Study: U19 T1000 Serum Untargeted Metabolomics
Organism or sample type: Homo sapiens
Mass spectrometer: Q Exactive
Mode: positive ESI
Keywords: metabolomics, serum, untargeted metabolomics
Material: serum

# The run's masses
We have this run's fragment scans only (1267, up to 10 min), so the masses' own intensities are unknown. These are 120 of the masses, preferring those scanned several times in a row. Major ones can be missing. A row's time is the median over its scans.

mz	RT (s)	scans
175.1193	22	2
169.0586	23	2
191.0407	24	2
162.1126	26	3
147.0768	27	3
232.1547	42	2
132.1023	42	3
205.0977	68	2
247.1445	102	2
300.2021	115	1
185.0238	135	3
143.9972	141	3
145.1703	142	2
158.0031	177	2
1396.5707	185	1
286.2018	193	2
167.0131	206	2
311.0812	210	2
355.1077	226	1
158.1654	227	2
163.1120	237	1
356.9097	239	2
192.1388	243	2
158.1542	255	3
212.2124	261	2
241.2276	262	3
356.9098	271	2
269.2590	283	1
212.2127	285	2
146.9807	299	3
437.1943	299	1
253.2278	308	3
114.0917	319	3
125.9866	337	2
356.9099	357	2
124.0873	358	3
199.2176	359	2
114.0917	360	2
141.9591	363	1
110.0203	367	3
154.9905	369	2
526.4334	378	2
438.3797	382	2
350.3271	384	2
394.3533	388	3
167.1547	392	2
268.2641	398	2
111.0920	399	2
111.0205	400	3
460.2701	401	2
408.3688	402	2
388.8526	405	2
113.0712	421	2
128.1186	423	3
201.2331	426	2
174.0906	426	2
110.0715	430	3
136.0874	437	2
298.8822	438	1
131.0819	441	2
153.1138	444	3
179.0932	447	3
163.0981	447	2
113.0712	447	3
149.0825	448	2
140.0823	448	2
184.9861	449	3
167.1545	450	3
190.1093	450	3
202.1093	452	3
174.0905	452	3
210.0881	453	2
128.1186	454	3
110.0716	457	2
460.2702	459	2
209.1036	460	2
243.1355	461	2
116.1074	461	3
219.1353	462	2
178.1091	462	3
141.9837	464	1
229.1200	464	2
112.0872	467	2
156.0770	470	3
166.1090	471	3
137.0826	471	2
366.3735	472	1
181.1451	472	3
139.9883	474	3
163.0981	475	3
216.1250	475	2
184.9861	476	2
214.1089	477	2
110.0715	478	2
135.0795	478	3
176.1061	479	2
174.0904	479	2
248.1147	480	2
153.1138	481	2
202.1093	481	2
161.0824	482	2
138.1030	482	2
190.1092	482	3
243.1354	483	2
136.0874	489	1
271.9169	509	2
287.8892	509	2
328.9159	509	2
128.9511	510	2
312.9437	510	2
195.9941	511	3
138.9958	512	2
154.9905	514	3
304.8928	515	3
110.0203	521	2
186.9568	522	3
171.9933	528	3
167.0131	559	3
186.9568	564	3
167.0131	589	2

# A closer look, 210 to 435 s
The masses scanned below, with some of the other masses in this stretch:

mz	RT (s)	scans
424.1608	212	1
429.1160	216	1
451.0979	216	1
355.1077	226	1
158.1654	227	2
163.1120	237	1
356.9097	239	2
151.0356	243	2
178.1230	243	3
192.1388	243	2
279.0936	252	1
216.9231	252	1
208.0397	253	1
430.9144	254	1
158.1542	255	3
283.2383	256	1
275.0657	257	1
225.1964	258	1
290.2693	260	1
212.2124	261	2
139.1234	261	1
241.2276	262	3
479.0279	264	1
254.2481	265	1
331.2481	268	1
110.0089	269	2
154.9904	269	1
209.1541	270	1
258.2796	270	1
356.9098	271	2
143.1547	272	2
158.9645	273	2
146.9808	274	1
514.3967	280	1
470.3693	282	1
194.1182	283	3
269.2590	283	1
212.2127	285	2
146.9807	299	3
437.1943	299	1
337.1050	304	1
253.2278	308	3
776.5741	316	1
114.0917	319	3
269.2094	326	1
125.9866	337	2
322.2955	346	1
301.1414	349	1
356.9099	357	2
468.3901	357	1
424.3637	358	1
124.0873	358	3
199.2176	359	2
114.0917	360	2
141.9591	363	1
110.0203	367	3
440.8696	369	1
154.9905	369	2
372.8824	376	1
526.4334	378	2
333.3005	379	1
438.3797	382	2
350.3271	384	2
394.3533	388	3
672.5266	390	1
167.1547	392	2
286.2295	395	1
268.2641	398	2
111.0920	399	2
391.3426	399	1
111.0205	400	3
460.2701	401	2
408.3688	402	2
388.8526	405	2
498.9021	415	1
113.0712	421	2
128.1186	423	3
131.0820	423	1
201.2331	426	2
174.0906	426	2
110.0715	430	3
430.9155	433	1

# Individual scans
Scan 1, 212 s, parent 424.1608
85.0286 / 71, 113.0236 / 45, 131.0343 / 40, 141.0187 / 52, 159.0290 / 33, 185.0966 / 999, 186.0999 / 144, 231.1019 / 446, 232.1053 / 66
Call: [M+NH4]+ of C20H22O9; a weak lead is Naproxen Glucuronide, COc1ccc2cc(C(C)C(=O)OC3OC(C(=O)O)C(O)C(O)C3O)ccc2c1 or something close to it. Class: Organooxygen compounds.
Assigned peaks: 85.0286: C4H5O2+; 113.0236: C5H5O3+; 141.0187: C6H5O4+; 185.0966: C13H13O+; 231.1019: C14H15O3+

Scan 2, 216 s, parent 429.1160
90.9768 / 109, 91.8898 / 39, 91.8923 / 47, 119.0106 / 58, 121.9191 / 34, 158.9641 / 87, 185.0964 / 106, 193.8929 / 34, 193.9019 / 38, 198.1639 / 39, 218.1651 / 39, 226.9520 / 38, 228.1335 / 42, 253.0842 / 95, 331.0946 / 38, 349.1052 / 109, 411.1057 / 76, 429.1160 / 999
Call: Comes out with scan 1, and together they fit one molecule, C20H22O9, as [M+NH4]+ there and [M+Na]+ here. The ion is then C20H22NaO9+.

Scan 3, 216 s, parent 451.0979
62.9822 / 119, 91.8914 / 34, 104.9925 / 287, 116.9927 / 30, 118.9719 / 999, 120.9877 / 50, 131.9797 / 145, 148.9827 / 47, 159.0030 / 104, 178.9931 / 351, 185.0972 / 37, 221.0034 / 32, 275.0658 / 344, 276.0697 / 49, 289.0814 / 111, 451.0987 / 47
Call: Elutes with scan 1, and together they fit one molecule, C20H22O9, as [M+NH4]+ there and [M+2Na-H]+ here. Without that clue: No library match. Ranked ion formulas (unconfirmed): C21H24O7PS+ 0.10. Neutral losses: C6H8O6 to 275.0658.

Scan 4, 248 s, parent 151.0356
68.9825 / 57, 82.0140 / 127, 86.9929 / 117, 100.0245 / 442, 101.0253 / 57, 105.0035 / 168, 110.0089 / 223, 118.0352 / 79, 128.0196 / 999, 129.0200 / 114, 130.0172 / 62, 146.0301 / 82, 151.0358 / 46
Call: Probably not a sample metabolite as such: magnesium adduct ion, MgC5H7N2O2+.

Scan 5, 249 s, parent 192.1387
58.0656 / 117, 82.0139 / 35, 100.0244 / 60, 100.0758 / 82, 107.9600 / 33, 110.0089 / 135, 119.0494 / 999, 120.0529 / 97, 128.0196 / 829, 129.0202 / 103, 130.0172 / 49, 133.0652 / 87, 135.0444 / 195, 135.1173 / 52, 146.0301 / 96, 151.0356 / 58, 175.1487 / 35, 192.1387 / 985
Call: [M+H]+ of C12H17NO, probably DEET, CCN(CC)C(=O)c1cccc(C)c1.

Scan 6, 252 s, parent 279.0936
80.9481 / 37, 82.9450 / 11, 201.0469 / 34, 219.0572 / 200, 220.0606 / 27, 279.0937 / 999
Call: Tentative composition C18H16OP+.

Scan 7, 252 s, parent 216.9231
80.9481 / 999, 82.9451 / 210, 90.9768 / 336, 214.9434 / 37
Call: Probably not a sample metabolite as such: salt cluster ion, C2O2ClF3Na3+.

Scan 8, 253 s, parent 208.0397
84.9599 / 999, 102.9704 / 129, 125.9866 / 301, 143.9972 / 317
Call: Probably not a sample metabolite as such: calcium adduct ion, CaC7H10N3O2+.

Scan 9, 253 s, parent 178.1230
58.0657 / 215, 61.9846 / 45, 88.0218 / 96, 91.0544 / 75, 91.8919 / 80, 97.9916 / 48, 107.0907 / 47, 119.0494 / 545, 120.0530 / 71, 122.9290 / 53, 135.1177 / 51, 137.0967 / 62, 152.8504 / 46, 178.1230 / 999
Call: Composition C11H16NO+; not identified further. This scan alone may not settle the call.
Ranked candidates for C11H16NO [M]+: 17% (2-formylphenyl)methyl-trimethylazanium, C[N+](C)(C)Cc1ccccc1C=O; 8% [(E)-2-(4-hydroxyphenyl)ethenyl]-trimethylazanium, C[N+](C)(C)C=Cc1ccc(O)cc1; 4% (3-formylphenyl)methyl-trimethylazanium, C[N+](C)(C)Cc1cccc(C=O)c1; 4% trimethyl(phenacyl)azanium, C[N+](C)(C)CC(=O)c1ccccc1; 67% something else
Assigned peaks: 58.0657: C3H8N+; 91.0544: C7H7+ (loss of C4H9NO); 119.0494: C8H7O+ (loss of C3H9N); 135.1177: C10H15+ (loss of HNCO); 137.0967: C9H13O+ (loss of C2H3N); 178.1230: C11H16NO+ precursor

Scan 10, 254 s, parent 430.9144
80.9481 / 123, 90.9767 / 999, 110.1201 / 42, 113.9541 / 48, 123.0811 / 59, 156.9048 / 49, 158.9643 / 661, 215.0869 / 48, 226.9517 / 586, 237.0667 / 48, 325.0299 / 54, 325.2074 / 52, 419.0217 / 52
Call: Likely salt cluster ion.

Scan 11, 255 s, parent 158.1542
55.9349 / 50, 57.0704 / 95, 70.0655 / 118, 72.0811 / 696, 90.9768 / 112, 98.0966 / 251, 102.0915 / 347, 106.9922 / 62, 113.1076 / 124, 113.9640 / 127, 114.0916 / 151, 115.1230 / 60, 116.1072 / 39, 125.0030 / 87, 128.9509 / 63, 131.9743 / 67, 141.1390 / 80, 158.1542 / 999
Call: C9H20NO+; most likely C9H19NO as [M+H]+. No structure assigned.
Ranked candidates for C9H19NO [M+H]+: 11% N-(2-methylpropyl)pentanamide, CCCCC(=O)NCC(C)C; 8% 3-methyl-N-(2-methylpropyl)butanamide, CC(C)CNC(=O)CC(C)C; 4% N,N-dibutylformamide, CCCCN(C=O)CCCC; 77% something else
Assigned peaks: 57.0704: C4H9+; 70.0655: C4H8N+ (loss of C5H12O); 72.0811: C4H10N+ (loss of C5H10O); 98.0966: C6H12N+ (loss of C3H8O); 102.0915: C5H12NO+ (loss of C4H8); 114.0916: C6H12NO+ (loss of C3H8); 116.1072: C6H14NO+ (loss of C3H6); 158.1542: C9H20NO+ precursor

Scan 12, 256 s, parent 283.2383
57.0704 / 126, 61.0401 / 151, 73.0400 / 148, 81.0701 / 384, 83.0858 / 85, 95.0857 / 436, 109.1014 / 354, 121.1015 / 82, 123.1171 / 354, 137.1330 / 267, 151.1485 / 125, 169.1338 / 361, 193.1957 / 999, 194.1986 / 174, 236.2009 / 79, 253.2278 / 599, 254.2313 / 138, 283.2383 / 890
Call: C16H31N2O2+; most likely C16H30N2O2 as [M+H]+. No structure assigned.
Assigned peaks: 57.0704: C4H9+; 73.0400: C2H5N2O+; 81.0701: C6H9+; 83.0858: C6H11+; 95.0857: C7H11+; 109.1014: C8H13+; 121.1015: C9H13+; 123.1171: C9H15+; 137.1330: C10H17+; 151.1485: C11H19+; 169.1338: C9H17N2O+; 193.1957: C14H25+ (loss of C2H6N2O2); 236.2009: C15H26NO+ (loss of CH5NO); 253.2278: C15H29N2O+ (loss of CH2O); 283.2383: C16H31N2O2+ precursor

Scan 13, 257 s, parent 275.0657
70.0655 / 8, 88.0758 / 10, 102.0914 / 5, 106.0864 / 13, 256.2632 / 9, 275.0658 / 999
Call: Tentative composition C13H11N2O5+. Possibly formed in the source.

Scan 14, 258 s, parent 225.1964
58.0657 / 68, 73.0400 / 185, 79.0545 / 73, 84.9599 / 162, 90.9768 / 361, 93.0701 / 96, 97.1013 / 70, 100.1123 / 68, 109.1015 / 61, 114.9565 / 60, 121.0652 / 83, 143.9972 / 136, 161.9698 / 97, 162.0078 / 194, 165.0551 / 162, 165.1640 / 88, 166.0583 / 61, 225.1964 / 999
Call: Composition C13H25N2O+; not identified further. This scan alone may not settle the call.

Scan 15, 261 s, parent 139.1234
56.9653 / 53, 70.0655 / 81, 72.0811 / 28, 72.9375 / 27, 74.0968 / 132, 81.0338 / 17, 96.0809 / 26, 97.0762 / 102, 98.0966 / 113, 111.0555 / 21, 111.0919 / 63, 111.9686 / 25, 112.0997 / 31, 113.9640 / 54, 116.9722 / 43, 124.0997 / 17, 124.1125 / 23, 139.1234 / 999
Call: Tentative composition C8H15N2+. This scan alone may not settle the call.
Assigned peaks: 70.0655: C4H8N+ (loss of C4H7N); 72.0811: C4H10N+ (loss of C4H5N); 74.0968: C4H12N+ (loss of C4H3N); 96.0809: C6H10N+ (loss of C2H5N); 97.0762: C5H9N2+ (loss of C3H6); 98.0966: C6H12N+ (loss of C2H3N); 111.0919: C6H11N2+ (loss of C2H4); 139.1234: C8H15N2+ precursor

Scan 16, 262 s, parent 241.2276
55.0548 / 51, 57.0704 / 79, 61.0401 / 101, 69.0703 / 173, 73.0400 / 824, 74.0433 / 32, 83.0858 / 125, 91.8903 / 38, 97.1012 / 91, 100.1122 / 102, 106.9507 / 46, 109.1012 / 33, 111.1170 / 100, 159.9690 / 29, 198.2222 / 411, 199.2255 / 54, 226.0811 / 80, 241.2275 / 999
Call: C14H29N2O+; most likely C14H28N2O as [M+H]+. No structure assigned.
Ranked candidates for C14H28N2O [M+H]+: 8% 5,5-dipentyl-1,3-diazinan-2-one, CCCCCC1(CCCCC)CNC(=O)NC1; 8% 4-undecylimidazolidin-2-one, CCCCCCCCCCCC1CNC(=O)N1; 84% something else
Assigned peaks: 55.0548: C4H7+; 57.0704: C4H9+; 69.0703: C5H9+; 73.0400: C2H5N2O+; 83.0858: C6H11+; 97.1012: C7H13+; 100.1122: C6H14N+; 111.1170: C8H15+; 198.2222: C13H28N+ (loss of HNCO); 241.2275: C14H29N2O+ precursor

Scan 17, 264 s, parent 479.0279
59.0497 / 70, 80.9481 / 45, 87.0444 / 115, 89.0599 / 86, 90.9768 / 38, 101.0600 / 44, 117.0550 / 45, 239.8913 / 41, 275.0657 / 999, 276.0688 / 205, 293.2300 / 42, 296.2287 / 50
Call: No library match. Formula: undetermined. Small ions: 89.0599 C4H9O2+, 87.0444 C4H7O2+, 59.0497 C3H7O+.

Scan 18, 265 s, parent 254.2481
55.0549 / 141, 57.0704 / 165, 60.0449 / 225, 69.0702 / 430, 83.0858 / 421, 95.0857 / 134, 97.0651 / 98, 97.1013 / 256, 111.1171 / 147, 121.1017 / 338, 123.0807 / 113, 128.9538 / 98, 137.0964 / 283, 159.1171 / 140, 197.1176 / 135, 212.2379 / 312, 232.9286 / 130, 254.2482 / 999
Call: C16H32NO+; most likely C16H31NO as [M+H]+. No structure assigned.
Ranked candidates for C16H31NO [M+H]+: 22% N-[(E)-tetradec-2-enyl]acetamide, CCCCCCCCCCCC=CCNC(C)=O; 78% something else
Assigned peaks: 55.0549: C4H7+; 57.0704: C4H9+; 60.0449: C2H6NO+; 69.0702: C5H9+; 83.0858: C6H11+; 95.0857: C7H11+; 97.0651: C6H9O+; 97.1013: C7H13+; 111.1171: C8H15+; 121.1017: C9H13+; 123.0807: C8H11O+; 137.0964: C9H13O+; 212.2379: C14H30N+ (loss of C2H2O); 254.2482: C16H32NO+ precursor

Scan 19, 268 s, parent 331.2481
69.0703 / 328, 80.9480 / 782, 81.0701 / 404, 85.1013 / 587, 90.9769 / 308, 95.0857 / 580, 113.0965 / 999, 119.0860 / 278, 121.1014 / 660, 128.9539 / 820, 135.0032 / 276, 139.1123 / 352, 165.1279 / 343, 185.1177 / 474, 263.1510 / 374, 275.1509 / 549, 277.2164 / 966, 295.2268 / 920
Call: Tentative composition C18H35O5+.
Assigned peaks: 69.0703: C5H9+; 81.0701: C6H9+; 85.1013: C6H13+; 95.0857: C7H11+; 113.0965: C7H13O+; 119.0860: C9H11+; 121.1014: C9H13+; 139.1123: C9H15O+; 165.1279: C11H17O+; 185.1177: C10H17O3+; 277.2164: C18H29O2+ (loss of 3 H2O); 295.2268: C18H31O3+ (loss of 2 H2O)

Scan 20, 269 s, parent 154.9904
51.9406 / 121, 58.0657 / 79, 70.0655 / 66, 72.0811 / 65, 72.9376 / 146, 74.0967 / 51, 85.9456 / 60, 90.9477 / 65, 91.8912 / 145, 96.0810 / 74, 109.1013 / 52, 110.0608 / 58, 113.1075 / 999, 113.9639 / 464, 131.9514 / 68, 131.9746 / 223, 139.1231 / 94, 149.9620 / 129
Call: Likely inorganic or metal-containing ion.

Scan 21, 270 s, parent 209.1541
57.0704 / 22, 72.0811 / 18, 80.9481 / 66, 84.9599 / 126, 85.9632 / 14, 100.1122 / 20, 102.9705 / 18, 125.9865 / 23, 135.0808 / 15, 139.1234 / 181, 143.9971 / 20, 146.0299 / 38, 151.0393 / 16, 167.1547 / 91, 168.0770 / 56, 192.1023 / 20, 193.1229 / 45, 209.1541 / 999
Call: Tentative composition C13H21O2+. This ion alone may not settle the call.

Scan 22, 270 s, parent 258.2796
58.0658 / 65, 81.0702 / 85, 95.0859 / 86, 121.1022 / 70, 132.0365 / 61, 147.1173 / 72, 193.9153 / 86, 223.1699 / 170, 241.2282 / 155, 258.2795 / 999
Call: Tentative composition C16H36NO+. This scan alone may not settle the call.

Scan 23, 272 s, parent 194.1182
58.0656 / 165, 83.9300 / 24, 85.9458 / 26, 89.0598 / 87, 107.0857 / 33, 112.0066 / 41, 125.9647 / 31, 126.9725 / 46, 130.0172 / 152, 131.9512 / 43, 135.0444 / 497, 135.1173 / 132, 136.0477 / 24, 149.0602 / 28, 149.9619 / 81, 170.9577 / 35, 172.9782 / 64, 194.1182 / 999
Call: Tentative composition C11H16NO2+.
Ranked candidates: 34% (3-carboxyphenyl)methyl-trimethylazanium, C[N+](C)(C)Cc1cccc(C(=O)O)c1 as [M]+; 12% (4-carboxyphenyl)methyl-trimethylazanium, C[N+](C)(C)Cc1ccc(C(=O)O)cc1 as [M]+; 5% 1,3-Benzodioxolylbutanamine, CCC(N)Cc1ccc2c(c1)OCO2 as [M+H]+; 49% something else
Assigned peaks: 58.0656: C3H8N+; 107.0857: C8H11+ (loss of C3H5NO2); 135.0444: C8H7O2+ (loss of C3H9N); 135.1173: C10H15+ (loss of CHNO2); 149.0602: C9H9O2+ (loss of C2H7N); 194.1182: C11H16NO2+ precursor

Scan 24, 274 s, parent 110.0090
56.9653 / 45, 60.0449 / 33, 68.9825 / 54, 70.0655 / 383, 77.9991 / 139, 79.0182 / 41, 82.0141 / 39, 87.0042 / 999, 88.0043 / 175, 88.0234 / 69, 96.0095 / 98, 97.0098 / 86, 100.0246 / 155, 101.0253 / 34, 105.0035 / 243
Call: Probably not a sample metabolite as such: magnesium adduct ion, MgC3H4NO2+.

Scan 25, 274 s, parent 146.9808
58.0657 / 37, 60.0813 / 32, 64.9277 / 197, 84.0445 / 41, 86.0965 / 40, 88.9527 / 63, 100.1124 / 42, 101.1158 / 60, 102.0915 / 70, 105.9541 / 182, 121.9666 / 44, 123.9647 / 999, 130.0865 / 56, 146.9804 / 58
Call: Likely inorganic or metal-containing ion.

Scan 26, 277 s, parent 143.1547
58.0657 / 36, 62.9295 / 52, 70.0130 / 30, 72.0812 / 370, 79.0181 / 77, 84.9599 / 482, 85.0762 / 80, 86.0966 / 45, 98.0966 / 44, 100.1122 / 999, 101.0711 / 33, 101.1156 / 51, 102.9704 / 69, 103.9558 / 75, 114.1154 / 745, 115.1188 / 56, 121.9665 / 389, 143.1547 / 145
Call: C8H19N2+; most likely C8H18N2 as [M+H]+. No structure assigned.
Assigned peaks: 72.0812: C4H10N+ (loss of C4H9N); 85.0762: C4H9N2+ (loss of C4H10); 86.0966: C5H12N+ (loss of C3H7N); 98.0966: C6H12N+ (loss of C2H7N); 100.1122: C6H14N+ (loss of C2H5N); 143.1547: C8H19N2+ precursor

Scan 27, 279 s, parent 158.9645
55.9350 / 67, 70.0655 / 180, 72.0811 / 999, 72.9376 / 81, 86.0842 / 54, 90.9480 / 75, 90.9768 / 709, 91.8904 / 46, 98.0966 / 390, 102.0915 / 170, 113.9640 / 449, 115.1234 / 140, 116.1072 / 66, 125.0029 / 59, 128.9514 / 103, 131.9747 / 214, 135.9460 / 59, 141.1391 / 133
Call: Likely salt cluster ion. This scan alone may not settle the call.

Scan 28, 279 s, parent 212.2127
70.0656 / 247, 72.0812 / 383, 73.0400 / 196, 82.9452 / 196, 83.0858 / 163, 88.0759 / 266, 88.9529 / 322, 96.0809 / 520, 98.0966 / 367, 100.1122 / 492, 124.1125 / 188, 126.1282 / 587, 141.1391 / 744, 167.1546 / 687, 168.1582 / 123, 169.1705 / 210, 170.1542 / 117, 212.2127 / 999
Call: C12H26N3+; most likely C12H25N3 as [M+H]+. No structure assigned.
Assigned peaks: 70.0656: C4H8N+; 72.0812: C4H10N+; 83.0858: C6H11+; 96.0809: C6H10N+; 98.0966: C6H12N+; 100.1122: C6H14N+; 124.1125: C8H14N+ (loss of C4H12N2); 126.1282: C8H16N+ (loss of C4H10N2); 141.1391: C8H17N2+ (loss of C4H9N); 167.1546: C10H19N2+ (loss of C2H7N); 169.1705: C10H21N2+ (loss of C2H5N); 212.2127: C12H26N3+ precursor

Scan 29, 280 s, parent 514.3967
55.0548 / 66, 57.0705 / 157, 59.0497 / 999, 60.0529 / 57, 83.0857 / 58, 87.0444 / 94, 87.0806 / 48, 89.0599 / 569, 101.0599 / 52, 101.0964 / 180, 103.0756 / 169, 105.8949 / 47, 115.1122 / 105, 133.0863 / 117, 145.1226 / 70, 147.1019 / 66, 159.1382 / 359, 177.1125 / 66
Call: Tentative composition C25H56NO9+.
Assigned peaks: 55.0548: C4H7+; 57.0705: C4H9+; 59.0497: C3H7O+; 83.0857: C6H11+; 87.0444: C4H7O2+; 87.0806: C5H11O+; 89.0599: C4H9O2+; 101.0599: C5H9O2+; 101.0964: C6H13O+; 103.0756: C5H11O2+; 115.1122: C7H15O+; 133.0863: C6H13O3+; 145.1226: C8H17O2+; 147.1019: C7H15O3+; 159.1382: C9H19O2+; 177.1125: C8H17O4+

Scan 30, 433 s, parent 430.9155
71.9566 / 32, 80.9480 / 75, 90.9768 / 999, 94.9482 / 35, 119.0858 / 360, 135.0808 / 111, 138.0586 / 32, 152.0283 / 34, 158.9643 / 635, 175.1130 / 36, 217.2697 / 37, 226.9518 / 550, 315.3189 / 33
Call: Likely salt cluster ion.

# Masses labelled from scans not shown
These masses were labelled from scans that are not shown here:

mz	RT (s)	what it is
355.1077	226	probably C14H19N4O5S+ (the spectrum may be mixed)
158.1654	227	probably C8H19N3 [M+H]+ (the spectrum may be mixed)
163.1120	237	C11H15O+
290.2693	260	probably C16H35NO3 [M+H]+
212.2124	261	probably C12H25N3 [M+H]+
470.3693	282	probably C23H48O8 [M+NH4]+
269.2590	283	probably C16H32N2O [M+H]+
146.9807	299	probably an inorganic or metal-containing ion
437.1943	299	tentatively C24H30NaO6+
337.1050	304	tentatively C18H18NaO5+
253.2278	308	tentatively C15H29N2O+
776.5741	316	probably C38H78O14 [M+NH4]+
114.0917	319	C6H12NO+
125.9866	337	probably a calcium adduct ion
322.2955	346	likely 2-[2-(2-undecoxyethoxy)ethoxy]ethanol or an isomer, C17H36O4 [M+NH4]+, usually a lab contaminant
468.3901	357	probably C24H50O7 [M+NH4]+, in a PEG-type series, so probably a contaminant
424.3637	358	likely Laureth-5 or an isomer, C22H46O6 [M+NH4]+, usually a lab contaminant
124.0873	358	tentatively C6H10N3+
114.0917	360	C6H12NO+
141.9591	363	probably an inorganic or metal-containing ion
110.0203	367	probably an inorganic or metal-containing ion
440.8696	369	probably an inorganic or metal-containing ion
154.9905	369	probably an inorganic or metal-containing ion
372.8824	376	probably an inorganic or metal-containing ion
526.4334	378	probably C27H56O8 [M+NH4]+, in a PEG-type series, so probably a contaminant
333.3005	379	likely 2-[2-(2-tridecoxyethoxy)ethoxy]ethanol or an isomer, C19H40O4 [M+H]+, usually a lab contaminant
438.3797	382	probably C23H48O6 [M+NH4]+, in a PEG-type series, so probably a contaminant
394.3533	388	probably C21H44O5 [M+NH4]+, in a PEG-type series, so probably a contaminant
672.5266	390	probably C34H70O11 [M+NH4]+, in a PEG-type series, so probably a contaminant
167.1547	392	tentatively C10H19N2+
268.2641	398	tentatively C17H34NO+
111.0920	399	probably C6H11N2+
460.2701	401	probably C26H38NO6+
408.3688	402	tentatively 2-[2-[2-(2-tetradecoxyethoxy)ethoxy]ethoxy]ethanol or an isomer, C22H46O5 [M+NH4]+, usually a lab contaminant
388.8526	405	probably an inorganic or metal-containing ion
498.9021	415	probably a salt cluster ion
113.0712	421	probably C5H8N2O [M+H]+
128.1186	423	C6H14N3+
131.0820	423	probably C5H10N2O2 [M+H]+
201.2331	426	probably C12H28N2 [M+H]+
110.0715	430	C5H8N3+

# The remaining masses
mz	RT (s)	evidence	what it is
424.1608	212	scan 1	tentatively Naproxen Glucuronide or an isomer, C20H22O9 [M+NH4]+
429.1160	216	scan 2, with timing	probably [M+Na]+ of the molecule that gives 424.1608 (tentatively Naproxen Glucuronide or an isomer)
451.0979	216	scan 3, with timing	probably [M+2Na-H]+ of the molecule that gives 424.1608 (tentatively Naproxen Glucuronide or an isomer)
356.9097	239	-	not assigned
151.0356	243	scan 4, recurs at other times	probably a magnesium adduct ion (perhaps background, or a peak's tail)
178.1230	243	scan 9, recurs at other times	probably C11H16NO+ (perhaps background, or a peak's tail)
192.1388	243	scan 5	likely DEET, C12H17NO [M+H]+
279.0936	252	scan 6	tentatively C18H16OP+
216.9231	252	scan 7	probably a salt cluster ion
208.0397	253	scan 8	probably a calcium adduct ion
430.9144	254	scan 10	probably a salt cluster ion
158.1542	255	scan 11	probably C9H19NO [M+H]+
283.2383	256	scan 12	probably C16H30N2O2 [M+H]+
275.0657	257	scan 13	tentatively C13H11N2O5+
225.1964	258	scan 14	probably C13H25N2O+
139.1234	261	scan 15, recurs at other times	tentatively C8H15N2+ (perhaps background, or a peak's tail)
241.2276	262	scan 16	probably C14H28N2O [M+H]+
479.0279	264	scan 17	not assigned
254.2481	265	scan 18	probably C16H31NO [M+H]+
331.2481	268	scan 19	tentatively C18H35O5+
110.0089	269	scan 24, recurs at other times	probably a magnesium adduct ion (perhaps background, or a peak's tail)
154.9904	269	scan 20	probably an inorganic or metal-containing ion
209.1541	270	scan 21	tentatively C13H21O2+
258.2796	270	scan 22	tentatively C16H36NO+
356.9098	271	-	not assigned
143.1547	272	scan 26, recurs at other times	probably C8H18N2 [M+H]+ (perhaps background, or a peak's tail)
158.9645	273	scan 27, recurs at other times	probably a salt cluster ion (perhaps background, or a peak's tail)
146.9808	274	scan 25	probably an inorganic or metal-containing ion
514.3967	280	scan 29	tentatively C25H56NO9+
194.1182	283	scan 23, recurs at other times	tentatively C11H16NO2+ (perhaps background, or a peak's tail)
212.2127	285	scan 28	probably C12H25N3 [M+H]+
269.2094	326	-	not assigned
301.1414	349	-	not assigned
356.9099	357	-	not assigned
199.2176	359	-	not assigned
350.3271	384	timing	probably [M+NH4]+ of the molecule that gives 333.3005 (likely 2-[2-(2-tridecoxyethoxy)ethoxy]ethanol or an isomer), usually a lab contaminant
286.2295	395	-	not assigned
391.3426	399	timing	probably [M+H]+ of the molecule that gives 408.3688 (C22H46O5), usually a lab contaminant
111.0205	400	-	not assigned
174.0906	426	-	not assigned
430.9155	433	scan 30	probably a salt cluster ion

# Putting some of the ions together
- At 212 s, 3 masses probably come from one molecule, tentatively Naproxen Glucuronide or an isomer (C20H22O9): 424.1608 [M+NH4]+, 429.1160 [M+Na]+ and 451.0979 [M+2Na-H]+.
- At 379 s, 2 masses probably come from one molecule, likely 2-[2-(2-tridecoxyethoxy)ethoxy]ethanol or an isomer (C19H40O4), usually a lab contaminant: 333.3005 [M+H]+ and 350.3271 [M+NH4]+.
- At 402 s, 2 masses probably come from one molecule, tentatively 2-[2-[2-(2-tetradecoxyethoxy)ethoxy]ethoxy]ethanol or an isomer (C22H46O5), usually a lab contaminant: 408.3688 [M+NH4]+ and 391.3426 [M+H]+.